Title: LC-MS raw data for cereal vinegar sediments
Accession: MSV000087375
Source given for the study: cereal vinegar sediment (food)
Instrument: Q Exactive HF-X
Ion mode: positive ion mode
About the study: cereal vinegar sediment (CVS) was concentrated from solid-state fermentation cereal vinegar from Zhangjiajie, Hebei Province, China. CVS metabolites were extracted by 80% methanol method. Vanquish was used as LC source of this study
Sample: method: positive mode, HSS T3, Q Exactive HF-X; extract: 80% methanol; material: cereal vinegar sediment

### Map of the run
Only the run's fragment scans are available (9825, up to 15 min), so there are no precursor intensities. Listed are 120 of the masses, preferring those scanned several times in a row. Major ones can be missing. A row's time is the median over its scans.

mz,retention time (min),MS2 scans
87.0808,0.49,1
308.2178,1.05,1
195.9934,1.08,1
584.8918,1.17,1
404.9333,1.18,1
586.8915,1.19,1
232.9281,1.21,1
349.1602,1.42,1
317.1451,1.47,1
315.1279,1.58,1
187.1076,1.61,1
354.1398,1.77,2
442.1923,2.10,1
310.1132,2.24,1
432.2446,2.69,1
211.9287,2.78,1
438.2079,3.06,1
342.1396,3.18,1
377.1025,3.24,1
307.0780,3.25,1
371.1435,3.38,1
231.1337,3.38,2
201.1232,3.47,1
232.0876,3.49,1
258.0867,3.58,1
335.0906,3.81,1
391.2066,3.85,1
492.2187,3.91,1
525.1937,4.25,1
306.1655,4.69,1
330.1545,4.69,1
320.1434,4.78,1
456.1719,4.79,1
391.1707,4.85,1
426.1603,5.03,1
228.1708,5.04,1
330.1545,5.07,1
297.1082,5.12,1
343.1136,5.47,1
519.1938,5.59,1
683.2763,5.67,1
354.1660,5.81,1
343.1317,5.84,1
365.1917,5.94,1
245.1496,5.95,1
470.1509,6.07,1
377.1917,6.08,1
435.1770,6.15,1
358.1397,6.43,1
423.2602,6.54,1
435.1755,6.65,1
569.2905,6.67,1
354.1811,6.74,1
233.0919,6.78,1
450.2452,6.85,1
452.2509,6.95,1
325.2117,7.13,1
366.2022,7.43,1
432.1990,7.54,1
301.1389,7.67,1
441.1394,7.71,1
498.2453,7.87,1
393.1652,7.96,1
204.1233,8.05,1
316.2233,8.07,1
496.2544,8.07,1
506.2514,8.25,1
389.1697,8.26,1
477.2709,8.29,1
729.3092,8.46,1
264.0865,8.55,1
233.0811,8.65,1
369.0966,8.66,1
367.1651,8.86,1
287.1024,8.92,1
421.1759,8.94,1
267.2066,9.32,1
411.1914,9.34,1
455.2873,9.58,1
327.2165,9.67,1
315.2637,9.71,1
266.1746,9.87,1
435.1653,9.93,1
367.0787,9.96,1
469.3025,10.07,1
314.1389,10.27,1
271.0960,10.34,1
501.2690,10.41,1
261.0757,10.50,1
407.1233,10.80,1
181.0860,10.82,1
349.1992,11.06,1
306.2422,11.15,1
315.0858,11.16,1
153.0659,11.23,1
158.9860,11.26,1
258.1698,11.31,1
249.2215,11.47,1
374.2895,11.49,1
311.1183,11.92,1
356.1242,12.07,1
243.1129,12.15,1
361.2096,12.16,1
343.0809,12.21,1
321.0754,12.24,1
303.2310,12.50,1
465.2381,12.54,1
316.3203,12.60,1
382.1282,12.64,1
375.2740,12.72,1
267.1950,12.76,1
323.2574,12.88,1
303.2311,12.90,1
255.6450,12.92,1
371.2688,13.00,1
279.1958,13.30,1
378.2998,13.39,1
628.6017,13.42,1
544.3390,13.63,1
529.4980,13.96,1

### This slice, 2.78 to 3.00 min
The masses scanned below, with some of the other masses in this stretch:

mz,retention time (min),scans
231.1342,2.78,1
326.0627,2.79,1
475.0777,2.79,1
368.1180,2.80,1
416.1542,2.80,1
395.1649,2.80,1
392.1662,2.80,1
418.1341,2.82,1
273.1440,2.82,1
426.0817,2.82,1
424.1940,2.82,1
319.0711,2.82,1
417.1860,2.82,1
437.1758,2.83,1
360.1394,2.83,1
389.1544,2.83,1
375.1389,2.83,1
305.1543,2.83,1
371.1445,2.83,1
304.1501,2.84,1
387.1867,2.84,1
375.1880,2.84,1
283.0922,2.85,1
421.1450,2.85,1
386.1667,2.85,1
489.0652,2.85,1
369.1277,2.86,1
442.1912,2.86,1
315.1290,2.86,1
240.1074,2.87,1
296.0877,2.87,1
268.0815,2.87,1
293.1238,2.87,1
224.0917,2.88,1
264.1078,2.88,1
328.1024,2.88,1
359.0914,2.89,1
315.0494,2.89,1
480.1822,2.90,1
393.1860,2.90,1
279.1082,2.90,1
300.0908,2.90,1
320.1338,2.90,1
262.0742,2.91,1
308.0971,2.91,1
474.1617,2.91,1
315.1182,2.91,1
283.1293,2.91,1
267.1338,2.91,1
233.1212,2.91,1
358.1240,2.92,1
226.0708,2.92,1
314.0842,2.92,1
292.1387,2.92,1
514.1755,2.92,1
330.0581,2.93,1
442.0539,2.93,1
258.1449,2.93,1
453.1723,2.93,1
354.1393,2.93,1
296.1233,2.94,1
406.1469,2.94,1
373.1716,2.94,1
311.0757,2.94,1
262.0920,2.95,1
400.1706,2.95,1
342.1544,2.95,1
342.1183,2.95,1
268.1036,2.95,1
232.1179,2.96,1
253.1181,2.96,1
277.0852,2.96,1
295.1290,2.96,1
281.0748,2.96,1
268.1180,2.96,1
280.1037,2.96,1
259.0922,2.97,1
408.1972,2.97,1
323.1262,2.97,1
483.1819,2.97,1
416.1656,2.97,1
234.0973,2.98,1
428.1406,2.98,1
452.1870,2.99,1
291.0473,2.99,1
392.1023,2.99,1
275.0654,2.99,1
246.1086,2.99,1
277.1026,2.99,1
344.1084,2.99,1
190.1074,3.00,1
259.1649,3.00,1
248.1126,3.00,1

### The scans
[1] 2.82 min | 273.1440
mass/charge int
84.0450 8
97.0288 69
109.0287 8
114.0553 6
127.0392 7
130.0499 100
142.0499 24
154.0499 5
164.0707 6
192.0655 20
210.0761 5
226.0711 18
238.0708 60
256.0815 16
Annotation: Ion formula probably C12H21N2O5+. Another ion of the same compound would help confirm this.
Peak formulas, by exact mass:
  84.0450: C4H6NO+
  97.0288: C5H5O2+
  109.0287: C6H5O2+
  114.0553: C5H8NO2+
  127.0392: C6H7O3+
  130.0499: C5H8NO3+
  142.0499: C6H8NO3+
  154.0499: C7H8NO3+
  164.0707: C9H10NO2+
  192.0655: C10H10NO3+
  210.0761: C10H12NO4+

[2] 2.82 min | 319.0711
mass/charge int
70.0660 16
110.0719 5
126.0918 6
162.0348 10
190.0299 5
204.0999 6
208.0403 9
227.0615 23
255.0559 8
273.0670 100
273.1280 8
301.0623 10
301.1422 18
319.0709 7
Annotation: Level 4: C18H10N2O4 | [M+H]+.
Peak formulas, by exact mass:
  273.0670: C17H9N2O2+ (CH2O2 lost)
  319.0709: C18H11N2O4+ (precursor)

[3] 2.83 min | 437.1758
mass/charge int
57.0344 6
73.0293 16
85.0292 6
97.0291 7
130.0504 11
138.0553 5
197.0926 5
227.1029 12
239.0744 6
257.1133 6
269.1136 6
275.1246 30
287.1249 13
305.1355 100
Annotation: Ion C17H29N2O11+, likely [M+H]+ of C17H28N2O11; structure open.
Peak formulas, by exact mass:
  57.0344: C3H5O+
  73.0293: C3H5O2+
  85.0292: C4H5O2+
  97.0291: C5H5O2+
  130.0504: C5H8NO3+
  138.0553: C7H8NO2+
  197.0926: C9H13N2O3+
  227.1029: C10H15N2O4+
  257.1133: C11H17N2O5+
  269.1136: C12H17N2O5+
  275.1246: C11H19N2O6+
  287.1249: C12H19N2O6+
  305.1355: C12H21N2O7+

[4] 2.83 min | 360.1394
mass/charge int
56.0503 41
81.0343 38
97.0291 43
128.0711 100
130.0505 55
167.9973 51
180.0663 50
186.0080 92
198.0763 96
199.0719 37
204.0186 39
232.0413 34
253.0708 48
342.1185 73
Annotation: Ion formula probably C14H22N3O8+.
Peak formulas, by exact mass:
  56.0503: C3H6N+
  81.0343: C5H5O+
  97.0291: C5H5O2+
  128.0711: C6H10NO2+
  130.0505: C5H8NO3+
  180.0663: C9H10NO3+
  198.0763: C9H12NO4+
  199.0719: C8H11N2O4+

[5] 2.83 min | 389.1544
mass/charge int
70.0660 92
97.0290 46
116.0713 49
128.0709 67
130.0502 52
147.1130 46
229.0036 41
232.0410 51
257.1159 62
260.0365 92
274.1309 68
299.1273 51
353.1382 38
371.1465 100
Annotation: Precursor loses H2O to 371.1465. Small ions: 147.1130 C6H15N2O2+, 130.0502 C5H8NO3+, 128.0709 C6H10NO2+, 116.0713 C5H10NO2+, 97.0290 C5H5O2+, 70.0660 C4H8N+.

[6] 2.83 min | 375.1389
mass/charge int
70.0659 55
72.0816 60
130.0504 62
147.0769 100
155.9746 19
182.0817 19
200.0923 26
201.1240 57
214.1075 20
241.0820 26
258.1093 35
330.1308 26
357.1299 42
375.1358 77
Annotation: Precursor loses H2O to 357.1299. Small ions: 147.0769 C5H11N2O3+, 130.0504 C5H8NO3+, 72.0816 C4H10N+, 70.0659 C4H8N+. Tentative formulas, best first: C14H20N6NaO5+ 0.20.

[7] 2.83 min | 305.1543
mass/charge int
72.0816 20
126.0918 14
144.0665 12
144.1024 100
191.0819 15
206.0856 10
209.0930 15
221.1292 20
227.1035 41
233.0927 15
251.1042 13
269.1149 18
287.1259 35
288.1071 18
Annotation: Ion C12H22N3O6+, likely [M+H]+ of C12H21N3O6; structure open. What was isolated is the M+1 isotope of that ion.

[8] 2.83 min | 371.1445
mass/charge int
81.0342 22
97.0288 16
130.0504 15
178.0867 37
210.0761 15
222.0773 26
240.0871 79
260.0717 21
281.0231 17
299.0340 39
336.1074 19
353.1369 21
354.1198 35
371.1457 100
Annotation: Ion formula probably C16H23N2O8+. This scan alone may not settle the call.
Peak formulas, by exact mass:
  81.0342: C5H5O+
  97.0288: C5H5O2+
  130.0504: C5H8NO3+
  178.0867: C10H12NO2+
  210.0761: C10H12NO4+
  222.0773: C11H12NO4+
  240.0871: C11H14NO5+
  353.1369: C16H21N2O7+ (H2O lost)
  354.1198: C16H20NO8+ (NH3 lost)
  371.1457: C16H23N2O8+ (precursor)

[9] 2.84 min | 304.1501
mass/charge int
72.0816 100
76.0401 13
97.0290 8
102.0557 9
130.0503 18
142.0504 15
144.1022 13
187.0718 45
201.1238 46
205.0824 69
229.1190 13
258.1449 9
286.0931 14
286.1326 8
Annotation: [M+H]+ of C12H21N3O6; a weak lead is Val-Glu-Gly, CC(C)C(N)C(=O)NC(CCC(=O)O)C(=O)NCC(=O)O or something close to it.
Peak formulas, by exact mass:
  72.0816: C4H10N+
  76.0401: C2H6NO2+
  97.0290: C5H5O2+
  102.0557: C4H8NO2+
  130.0503: C5H8NO3+
  142.0504: C6H8NO3+
  144.1022: C7H14NO2+
  187.0718: C7H11N2O4+
  201.1238: C9H17N2O3+
  205.0824: C7H13N2O5+ (C5H9NO lost)
  229.1190: C10H17N2O4+ (C2H5NO2 lost)

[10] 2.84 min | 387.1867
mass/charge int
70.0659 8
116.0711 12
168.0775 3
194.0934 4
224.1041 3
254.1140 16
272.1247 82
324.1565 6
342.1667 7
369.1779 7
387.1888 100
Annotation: Ion C16H27N4O7+, likely [M+H]+ of C16H26N4O7; structure open.
Peak formulas, by exact mass:
  70.0659: C4H8N+
  116.0711: C5H10NO2+
  194.0934: C9H12N3O2+
  254.1140: C11H16N3O4+
  272.1247: C11H18N3O5+
  324.1565: C15H22N3O5+ (CH5NO2 lost)
  342.1667: C15H24N3O6+ (CH3NO lost)
  369.1779: C16H25N4O6+ (H2O lost)
  387.1888: C16H27N4O7+ (precursor)

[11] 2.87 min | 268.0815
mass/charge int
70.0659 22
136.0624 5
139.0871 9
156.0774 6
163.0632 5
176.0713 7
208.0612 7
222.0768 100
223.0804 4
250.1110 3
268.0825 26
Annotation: Ion C12H14NO6+, likely [M+H]+ of C12H13NO6; structure open.
Peak formulas, by exact mass:
  70.0659: C4H8N+
  176.0713: C10H10NO2+ (C2H4O4 lost)
  208.0612: C10H10NO4+ (C2H4O2 lost)
  222.0768: C11H12NO4+ (CH2O2 lost)
  268.0825: C12H14NO6+ (precursor)

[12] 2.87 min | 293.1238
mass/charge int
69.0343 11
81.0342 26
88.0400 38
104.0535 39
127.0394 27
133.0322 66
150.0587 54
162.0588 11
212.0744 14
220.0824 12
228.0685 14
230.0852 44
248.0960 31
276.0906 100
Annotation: Small ions: 127.0394 C6H7O3+, 88.0400 C3H6NO2+, 81.0342 C5H5O+, 69.0343 C4H5O+.

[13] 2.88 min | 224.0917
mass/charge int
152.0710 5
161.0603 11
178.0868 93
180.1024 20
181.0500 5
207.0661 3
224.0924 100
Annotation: Ion formula C11H14NO4+; adduct and structure open.
Peak formulas, by exact mass:
  152.0710: C8H10NO2+ (C3H4O2 lost)
  161.0603: C10H9O2+ (CH5NO2 lost)
  178.0868: C10H12NO2+ (CH2O2 lost)
  180.1024: C10H14NO2+ (CO2 lost)
  181.0500: C9H9O4+ (C2H5N lost)
  224.0924: C11H14NO4+ (precursor)

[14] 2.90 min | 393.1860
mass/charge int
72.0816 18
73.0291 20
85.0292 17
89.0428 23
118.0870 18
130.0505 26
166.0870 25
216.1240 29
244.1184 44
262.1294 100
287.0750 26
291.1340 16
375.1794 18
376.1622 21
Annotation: Precursor loses NH3 to 376.1622. Tentative formulas, best first: C16H29N2O9+ 0.84. Top candidate: [M+H]+ of C16H28N2O9. Under C16H29N2O9+: peaks explained: 376.1622 C16H26NO9+, 375.1794 C16H27N2O8+, 262.1294 C11H20NO6+, 244.1184 C11H18NO5+, 216.1240 C10H18NO4+, 166.0870 C9H12NO2+, 130.0505 C5H8NO3+, 118.0870 C5H12NO2+, 85.0292 C4H5O2+, 73.0291 C3H5O2+, 72.0816 C4H10N+.

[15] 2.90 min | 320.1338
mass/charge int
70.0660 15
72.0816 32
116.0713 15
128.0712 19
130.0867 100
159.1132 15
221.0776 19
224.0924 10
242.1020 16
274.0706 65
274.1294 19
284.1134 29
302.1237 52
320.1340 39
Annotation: Ion formula C13H22NO8+; adduct and structure open. Likely class: Carboxylic acids and derivatives.
Peak formulas, by exact mass:
  70.0660: C4H8N+
  72.0816: C4H10N+
  116.0713: C5H10NO2+
  128.0712: C6H10NO2+
  130.0867: C6H12NO2+
  224.0924: C11H14NO4+
  274.0706: C11H14O8+•
  274.1294: C12H20NO6+ (CH2O2 lost)
  284.1134: C13H18NO6+ (2 H2O lost)
  302.1237: C13H20NO7+ (H2O lost)
  320.1340: C13H22NO8+ (precursor)

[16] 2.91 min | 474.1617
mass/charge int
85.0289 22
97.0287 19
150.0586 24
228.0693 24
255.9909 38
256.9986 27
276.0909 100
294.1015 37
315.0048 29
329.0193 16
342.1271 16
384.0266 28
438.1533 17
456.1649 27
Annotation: Ion C17H32NO12S+, likely [M+H]+ of C17H31NO12S; structure open.
Peak formulas, by exact mass:
  85.0289: C4H5O2+
  97.0287: C5H5O2+
  150.0586: C5H12NO2S+
  228.0693: C10H14NO3S+
  276.0909: C11H18NO5S+
  294.1015: C11H20NO6S+
  329.0193: C9H13O11S+

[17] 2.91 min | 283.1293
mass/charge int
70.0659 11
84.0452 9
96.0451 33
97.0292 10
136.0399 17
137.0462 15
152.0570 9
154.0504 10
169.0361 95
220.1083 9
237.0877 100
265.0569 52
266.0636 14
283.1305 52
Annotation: Precursor loses C2H6O to 237.0877. Small ions: 154.0504 C7H8NO3+, 137.0462 C5H5N4O+, 97.0292 C5H5O2+, 96.0451 C5H6NO+, 84.0452 C4H6NO+, 70.0659 C4H8N+.

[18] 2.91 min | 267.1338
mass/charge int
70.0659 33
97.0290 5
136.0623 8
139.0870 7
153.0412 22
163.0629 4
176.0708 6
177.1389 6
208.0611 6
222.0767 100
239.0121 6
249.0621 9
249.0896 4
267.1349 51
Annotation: Ion formula probably C13H19N2O4+. The call may need more than this one scan.
Peak formulas, by exact mass:
  70.0659: C4H8N+
  97.0290: C5H5O2+
  139.0870: C7H11N2O+
  176.0708: C10H10NO2+ (C3H9NO2 lost)
  177.1389: C11H17N2+ (C2H2O4 lost)
  208.0611: C10H10NO4+ (C3H9N lost)
  222.0767: C11H12NO4+ (C2H7N lost)
  267.1349: C13H19N2O4+ (precursor)

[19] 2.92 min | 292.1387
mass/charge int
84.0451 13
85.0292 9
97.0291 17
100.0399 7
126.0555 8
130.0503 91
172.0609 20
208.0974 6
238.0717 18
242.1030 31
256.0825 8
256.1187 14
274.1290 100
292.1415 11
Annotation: Ion formula C12H22NO7+; adduct and structure open.
Peak formulas, by exact mass:
  84.0451: C4H6NO+
  85.0292: C4H5O2+
  97.0291: C5H5O2+
  100.0399: C4H6NO2+
  126.0555: C6H8NO2+
  130.0503: C5H8NO3+
  172.0609: C7H10NO4+
  208.0974: C11H14NO3+
  242.1030: C11H16NO5+
  256.1187: C12H18NO5+ (2 H2O lost)
  274.1290: C12H20NO6+ (H2O lost)
  292.1415: C12H22NO7+ (precursor)

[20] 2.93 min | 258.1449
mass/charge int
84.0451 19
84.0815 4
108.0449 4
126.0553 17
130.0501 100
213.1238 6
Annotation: Ion formula C11H20N3O4+; adduct and structure open.
Peak formulas, by exact mass:
  84.0451: C4H6NO+
  108.0449: C6H6NO+
  126.0553: C6H8NO2+
  130.0501: C5H8NO3+
  213.1238: C10H17N2O3+ (CH3NO lost)

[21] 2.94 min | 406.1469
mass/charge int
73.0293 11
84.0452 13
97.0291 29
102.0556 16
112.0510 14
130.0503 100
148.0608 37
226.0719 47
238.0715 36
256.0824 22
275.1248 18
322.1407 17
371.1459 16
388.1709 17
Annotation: Small ions: 130.0503 C5H8NO3+, 112.0510 C4H6N3O+, 102.0556 C4H8NO2+, 97.0291 C5H5O2+, 84.0452 C4H6NO+, 73.0293 C3H5O2+. Tentative formulas, best first: C16H20N7O6+ 0.48; C15H24N3O10+ 0.17.

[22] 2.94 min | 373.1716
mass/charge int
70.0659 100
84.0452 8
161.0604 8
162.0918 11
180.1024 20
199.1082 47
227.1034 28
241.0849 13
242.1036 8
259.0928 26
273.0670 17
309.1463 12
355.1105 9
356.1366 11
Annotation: Ion formula probably C15H25N4O7+.
Peak formulas, by exact mass:
  70.0659: C4H8N+
  84.0452: C4H6NO+
  161.0604: C10H9O2+
  162.0918: C10H12NO+
  180.1024: C10H14NO2+
  199.1082: C9H15N2O3+
  227.1034: C10H15N2O4+
  241.0849: C13H11N3O2+•
  242.1036: C11H16NO5+
  259.0928: C10H15N2O6+
Candidates for C15H24N4O7 [M+H]+, with the chance of each:
  10% Pro-Glu-Gln, NC(=O)CCC(NC(=O)C(CCC(=O)O)NC(=O)C1CCCN1)C(=O)O
  4% Glu-Pro-Gln, NC(=O)CCC(NC(=O)C1CCCN1C(=O)C(N)CCC(=O)O)C(=O)O
  86% other

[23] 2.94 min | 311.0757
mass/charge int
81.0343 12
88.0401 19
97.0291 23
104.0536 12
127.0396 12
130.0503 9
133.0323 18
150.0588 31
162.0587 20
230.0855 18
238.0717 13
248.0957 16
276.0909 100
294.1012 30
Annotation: Small ions: 130.0503 C5H8NO3+, 127.0396 C6H7O3+, 97.0291 C5H5O2+, 88.0401 C3H6NO2+, 81.0343 C5H5O+.

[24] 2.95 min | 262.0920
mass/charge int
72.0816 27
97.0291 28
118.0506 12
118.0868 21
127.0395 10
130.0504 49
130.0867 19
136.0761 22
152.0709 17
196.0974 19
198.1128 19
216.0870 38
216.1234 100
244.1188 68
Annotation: Ion formula C10H16NO7+; adduct and structure open.
Peak formulas, by exact mass:
  72.0816: C4H10N+
  97.0291: C5H5O2+
  118.0506: C4H8NO3+
  118.0868: C5H12NO2+
  127.0395: C6H7O3+
  130.0504: C5H8NO3+
  130.0867: C6H12NO2+
  136.0761: C8H10NO+
  152.0709: C8H10NO2+
  216.0870: C9H14NO5+ (CH2O2 lost)

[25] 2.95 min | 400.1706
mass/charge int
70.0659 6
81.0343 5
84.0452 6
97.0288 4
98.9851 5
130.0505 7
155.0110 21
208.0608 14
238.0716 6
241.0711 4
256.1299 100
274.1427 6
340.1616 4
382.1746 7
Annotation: Small ions: 130.0505 C5H8NO3+, 84.0452 C4H6NO+, 70.0659 C4H8N+.

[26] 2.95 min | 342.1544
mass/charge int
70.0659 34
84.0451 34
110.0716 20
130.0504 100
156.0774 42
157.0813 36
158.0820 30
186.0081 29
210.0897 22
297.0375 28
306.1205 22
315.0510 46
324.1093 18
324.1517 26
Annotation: Ion formula probably C16H24NO7+.

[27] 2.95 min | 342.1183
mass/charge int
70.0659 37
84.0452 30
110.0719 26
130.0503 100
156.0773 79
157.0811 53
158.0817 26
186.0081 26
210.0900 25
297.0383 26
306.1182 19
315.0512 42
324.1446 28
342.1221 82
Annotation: Small ions: 156.0773 C6H10N3O2+, 130.0503 C5H8NO3+, 110.0719 C5H8N3+, 84.0452 C4H6NO+, 70.0659 C4H8N+.

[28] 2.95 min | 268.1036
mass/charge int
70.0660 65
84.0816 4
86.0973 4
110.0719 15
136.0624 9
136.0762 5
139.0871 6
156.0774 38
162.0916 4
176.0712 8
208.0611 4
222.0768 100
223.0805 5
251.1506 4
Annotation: Ion C10H14N5O4+, likely [M+H]+ of C10H13N5O4; structure open.
Peak formulas, by exact mass:
  70.0660: C4H8N+
  84.0816: C5H10N+
  110.0719: C5H8N3+
  136.0624: C5H6N5+
  136.0762: C8H10NO+
  139.0871: C7H11N2O+
  156.0774: C6H10N3O2+

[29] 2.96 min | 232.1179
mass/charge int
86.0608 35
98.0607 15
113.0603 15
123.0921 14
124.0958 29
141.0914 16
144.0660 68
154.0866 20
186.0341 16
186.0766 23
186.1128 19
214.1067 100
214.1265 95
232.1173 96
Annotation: Precursor loses CH2O2 to 186.1128, C2H6O to 186.0766, C6H10O4 to 86.0608. Small ions: 154.0866 C8H12NO2+, 144.0660 C6H10NO3+, 141.0914 C8H13O2+, 123.0921 C7H11N2+, 113.0603 C6H9O2+, 98.0607 C5H8NO+, 86.0608 C4H8NO+.

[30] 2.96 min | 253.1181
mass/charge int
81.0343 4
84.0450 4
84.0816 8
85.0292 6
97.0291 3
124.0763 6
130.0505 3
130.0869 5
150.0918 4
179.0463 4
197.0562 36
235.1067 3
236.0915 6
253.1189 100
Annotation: Ion formula C12H17N2O4+; adduct and structure open.
Peak formulas, by exact mass:
  81.0343: C5H5O+
  84.0450: C4H6NO+
  84.0816: C5H10N+
  85.0292: C4H5O2+
  97.0291: C5H5O2+
  124.0763: C7H10NO+
  130.0505: C5H8NO3+
  130.0869: C6H12NO2+
  150.0918: C9H12NO+
  179.0463: C8H7N2O3+ (C4H10O lost)
  197.0562: C8H9N2O4+ (C4H8 lost)
  253.1189: C12H17N2O4+ (precursor)

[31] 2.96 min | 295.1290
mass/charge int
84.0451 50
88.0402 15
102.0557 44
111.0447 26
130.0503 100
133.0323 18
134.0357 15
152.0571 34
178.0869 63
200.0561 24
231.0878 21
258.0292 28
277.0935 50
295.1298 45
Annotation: Ion formula probably C14H19N2O5+.
Peak formulas, by exact mass:
  84.0451: C4H6NO+
  88.0402: C3H6NO2+
  102.0557: C4H8NO2+
  111.0447: C6H7O2+
  130.0503: C5H8NO3+
  178.0869: C10H12NO2+
  200.0561: C8H10NO5+ (C6H9N lost)
  295.1298: C14H19N2O5+ (precursor)

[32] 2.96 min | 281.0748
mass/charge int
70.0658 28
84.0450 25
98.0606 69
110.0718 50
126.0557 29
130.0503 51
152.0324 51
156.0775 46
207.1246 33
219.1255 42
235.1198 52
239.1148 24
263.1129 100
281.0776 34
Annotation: Ion formula probably C10H14N2NaO6+.

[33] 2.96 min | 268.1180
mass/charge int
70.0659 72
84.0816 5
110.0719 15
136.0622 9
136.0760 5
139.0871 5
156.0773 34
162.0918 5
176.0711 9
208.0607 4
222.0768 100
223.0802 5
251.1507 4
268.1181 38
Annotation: Ion formula probably C13H18NO5+.
Peak formulas, by exact mass:
  70.0659: C4H8N+
  84.0816: C5H10N+
  136.0760: C8H10NO+
  162.0918: C10H12NO+
  176.0711: C10H10NO2+ (C3H8O3 lost)
  208.0607: C10H10NO4+ (C3H8O lost)
  222.0768: C11H12NO4+ (C2H6O lost)
  268.1181: C13H18NO5+ (precursor)

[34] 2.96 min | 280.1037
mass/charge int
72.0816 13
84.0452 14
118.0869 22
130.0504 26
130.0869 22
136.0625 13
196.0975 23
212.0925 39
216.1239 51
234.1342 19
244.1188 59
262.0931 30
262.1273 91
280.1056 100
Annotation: Ion formula probably C10H18NO8+. Another ion of the same compound would help confirm this.

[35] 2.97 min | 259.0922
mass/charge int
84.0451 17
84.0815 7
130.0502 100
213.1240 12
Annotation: Ion formula C10H15N2O6+; adduct and structure open. Likely class: Carboxylic acids and derivatives.
Peak formulas, by exact mass:
  84.0451: C4H6NO+
  84.0815: C5H10N+
  130.0502: C5H8NO3+

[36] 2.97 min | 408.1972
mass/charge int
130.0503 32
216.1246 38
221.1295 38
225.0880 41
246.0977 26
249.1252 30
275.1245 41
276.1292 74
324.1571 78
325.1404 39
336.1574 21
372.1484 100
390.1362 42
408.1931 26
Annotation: Small ions: 130.0503 C5H8NO3+.

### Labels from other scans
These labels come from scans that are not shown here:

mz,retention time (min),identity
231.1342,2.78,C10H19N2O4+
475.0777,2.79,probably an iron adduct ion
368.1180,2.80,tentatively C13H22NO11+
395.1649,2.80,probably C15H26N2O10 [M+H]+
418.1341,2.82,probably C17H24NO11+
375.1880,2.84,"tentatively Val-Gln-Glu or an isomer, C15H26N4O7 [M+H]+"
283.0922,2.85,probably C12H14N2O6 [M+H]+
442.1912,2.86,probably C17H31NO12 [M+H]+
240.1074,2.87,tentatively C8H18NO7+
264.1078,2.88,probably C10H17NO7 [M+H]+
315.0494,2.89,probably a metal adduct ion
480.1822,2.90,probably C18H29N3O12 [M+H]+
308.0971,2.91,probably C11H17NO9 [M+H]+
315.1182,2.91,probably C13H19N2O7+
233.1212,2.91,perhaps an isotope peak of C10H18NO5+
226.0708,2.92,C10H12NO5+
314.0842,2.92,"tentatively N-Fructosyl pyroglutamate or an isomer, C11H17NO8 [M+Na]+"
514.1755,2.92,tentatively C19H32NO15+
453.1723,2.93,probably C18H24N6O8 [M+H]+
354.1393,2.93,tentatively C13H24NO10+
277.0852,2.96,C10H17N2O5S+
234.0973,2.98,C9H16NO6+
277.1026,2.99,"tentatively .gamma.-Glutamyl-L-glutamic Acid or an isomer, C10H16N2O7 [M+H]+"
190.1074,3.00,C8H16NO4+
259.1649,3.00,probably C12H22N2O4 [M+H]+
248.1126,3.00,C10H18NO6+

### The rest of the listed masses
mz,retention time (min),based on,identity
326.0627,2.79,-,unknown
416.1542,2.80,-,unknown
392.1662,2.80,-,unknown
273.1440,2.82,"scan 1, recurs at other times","tentatively C12H21N2O5+ (perhaps background, or a peak's tail)"
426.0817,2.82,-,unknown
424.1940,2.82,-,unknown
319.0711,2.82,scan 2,probably C18H10N2O4 [M+H]+
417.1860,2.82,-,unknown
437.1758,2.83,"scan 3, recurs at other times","probably C17H28N2O11 [M+H]+ (perhaps background, or a peak's tail)"
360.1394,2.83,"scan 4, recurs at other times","tentatively C14H22N3O8+ (perhaps background, or a peak's tail)"
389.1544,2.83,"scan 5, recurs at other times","unknown (perhaps background, or a peak's tail)"
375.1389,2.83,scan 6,unknown
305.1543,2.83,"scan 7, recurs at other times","perhaps an isotope peak of C12H22N3O6+ (perhaps background, or a peak's tail)"
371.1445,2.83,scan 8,tentatively C16H23N2O8+
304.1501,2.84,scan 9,"tentatively Val-Glu-Gly or an isomer, C12H21N3O6 [M+H]+"
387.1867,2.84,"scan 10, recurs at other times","probably C16H26N4O7 [M+H]+ (perhaps background, or a peak's tail)"
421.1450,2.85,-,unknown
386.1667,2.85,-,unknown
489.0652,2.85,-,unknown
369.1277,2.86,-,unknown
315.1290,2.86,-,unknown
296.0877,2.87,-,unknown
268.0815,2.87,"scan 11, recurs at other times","probably C12H13NO6 [M+H]+ (perhaps background, or a peak's tail)"
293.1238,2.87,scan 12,unknown
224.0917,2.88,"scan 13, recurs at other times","C11H14NO4+ (perhaps background, or a peak's tail)"
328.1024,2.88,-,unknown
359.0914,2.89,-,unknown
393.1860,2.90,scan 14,unknown
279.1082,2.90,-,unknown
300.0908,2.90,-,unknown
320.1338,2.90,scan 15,C13H22NO8+
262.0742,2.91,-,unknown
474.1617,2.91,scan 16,probably C17H31NO12S [M+H]+
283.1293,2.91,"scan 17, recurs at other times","unknown (perhaps background, or a peak's tail)"
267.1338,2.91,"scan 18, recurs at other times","tentatively C13H19N2O4+ (perhaps background, or a peak's tail)"
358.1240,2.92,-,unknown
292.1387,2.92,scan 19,C12H22NO7+
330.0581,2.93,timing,probably [M+K]+ of the molecule that gives 314.0842 (tentatively N-Fructosyl pyroglutamate or an isomer)
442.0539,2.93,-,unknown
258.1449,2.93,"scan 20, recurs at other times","C11H20N3O4+ (perhaps background, or a peak's tail)"
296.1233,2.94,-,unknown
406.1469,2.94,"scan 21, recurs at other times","unknown (perhaps background, or a peak's tail)"
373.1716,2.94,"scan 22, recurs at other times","tentatively C15H25N4O7+ (perhaps background, or a peak's tail)"
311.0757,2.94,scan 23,unknown
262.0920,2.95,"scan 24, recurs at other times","C10H16NO7+ (perhaps background, or a peak's tail)"
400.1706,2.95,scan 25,unknown
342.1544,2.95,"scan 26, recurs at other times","tentatively C16H24NO7+ (perhaps background, or a peak's tail)"
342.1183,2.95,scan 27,unknown
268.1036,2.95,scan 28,probably C10H13N5O4 [M+H]+
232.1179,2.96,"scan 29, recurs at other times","unknown (perhaps background, or a peak's tail)"
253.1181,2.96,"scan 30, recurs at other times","C12H17N2O4+ (perhaps background, or a peak's tail)"
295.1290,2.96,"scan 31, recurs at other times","tentatively C14H19N2O5+ (perhaps background, or a peak's tail)"
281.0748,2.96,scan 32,tentatively C10H14N2NaO6+
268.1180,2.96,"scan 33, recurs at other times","tentatively C13H18NO5+ (perhaps background, or a peak's tail)"
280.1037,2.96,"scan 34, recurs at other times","tentatively C10H18NO8+ (perhaps background, or a peak's tail)"
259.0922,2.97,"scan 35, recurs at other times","C10H15N2O6+ (perhaps background, or a peak's tail)"
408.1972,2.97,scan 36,unknown
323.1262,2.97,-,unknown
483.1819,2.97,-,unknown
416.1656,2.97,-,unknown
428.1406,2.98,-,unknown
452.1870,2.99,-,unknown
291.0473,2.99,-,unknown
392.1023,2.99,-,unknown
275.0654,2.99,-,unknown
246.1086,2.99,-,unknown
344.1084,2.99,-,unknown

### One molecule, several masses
- At 2.92 min, 2 masses probably come from one molecule, tentatively N-Fructosyl pyroglutamate or an isomer (C11H17NO8): 314.0842 [M+Na]+ and 330.0581 [M+K]+.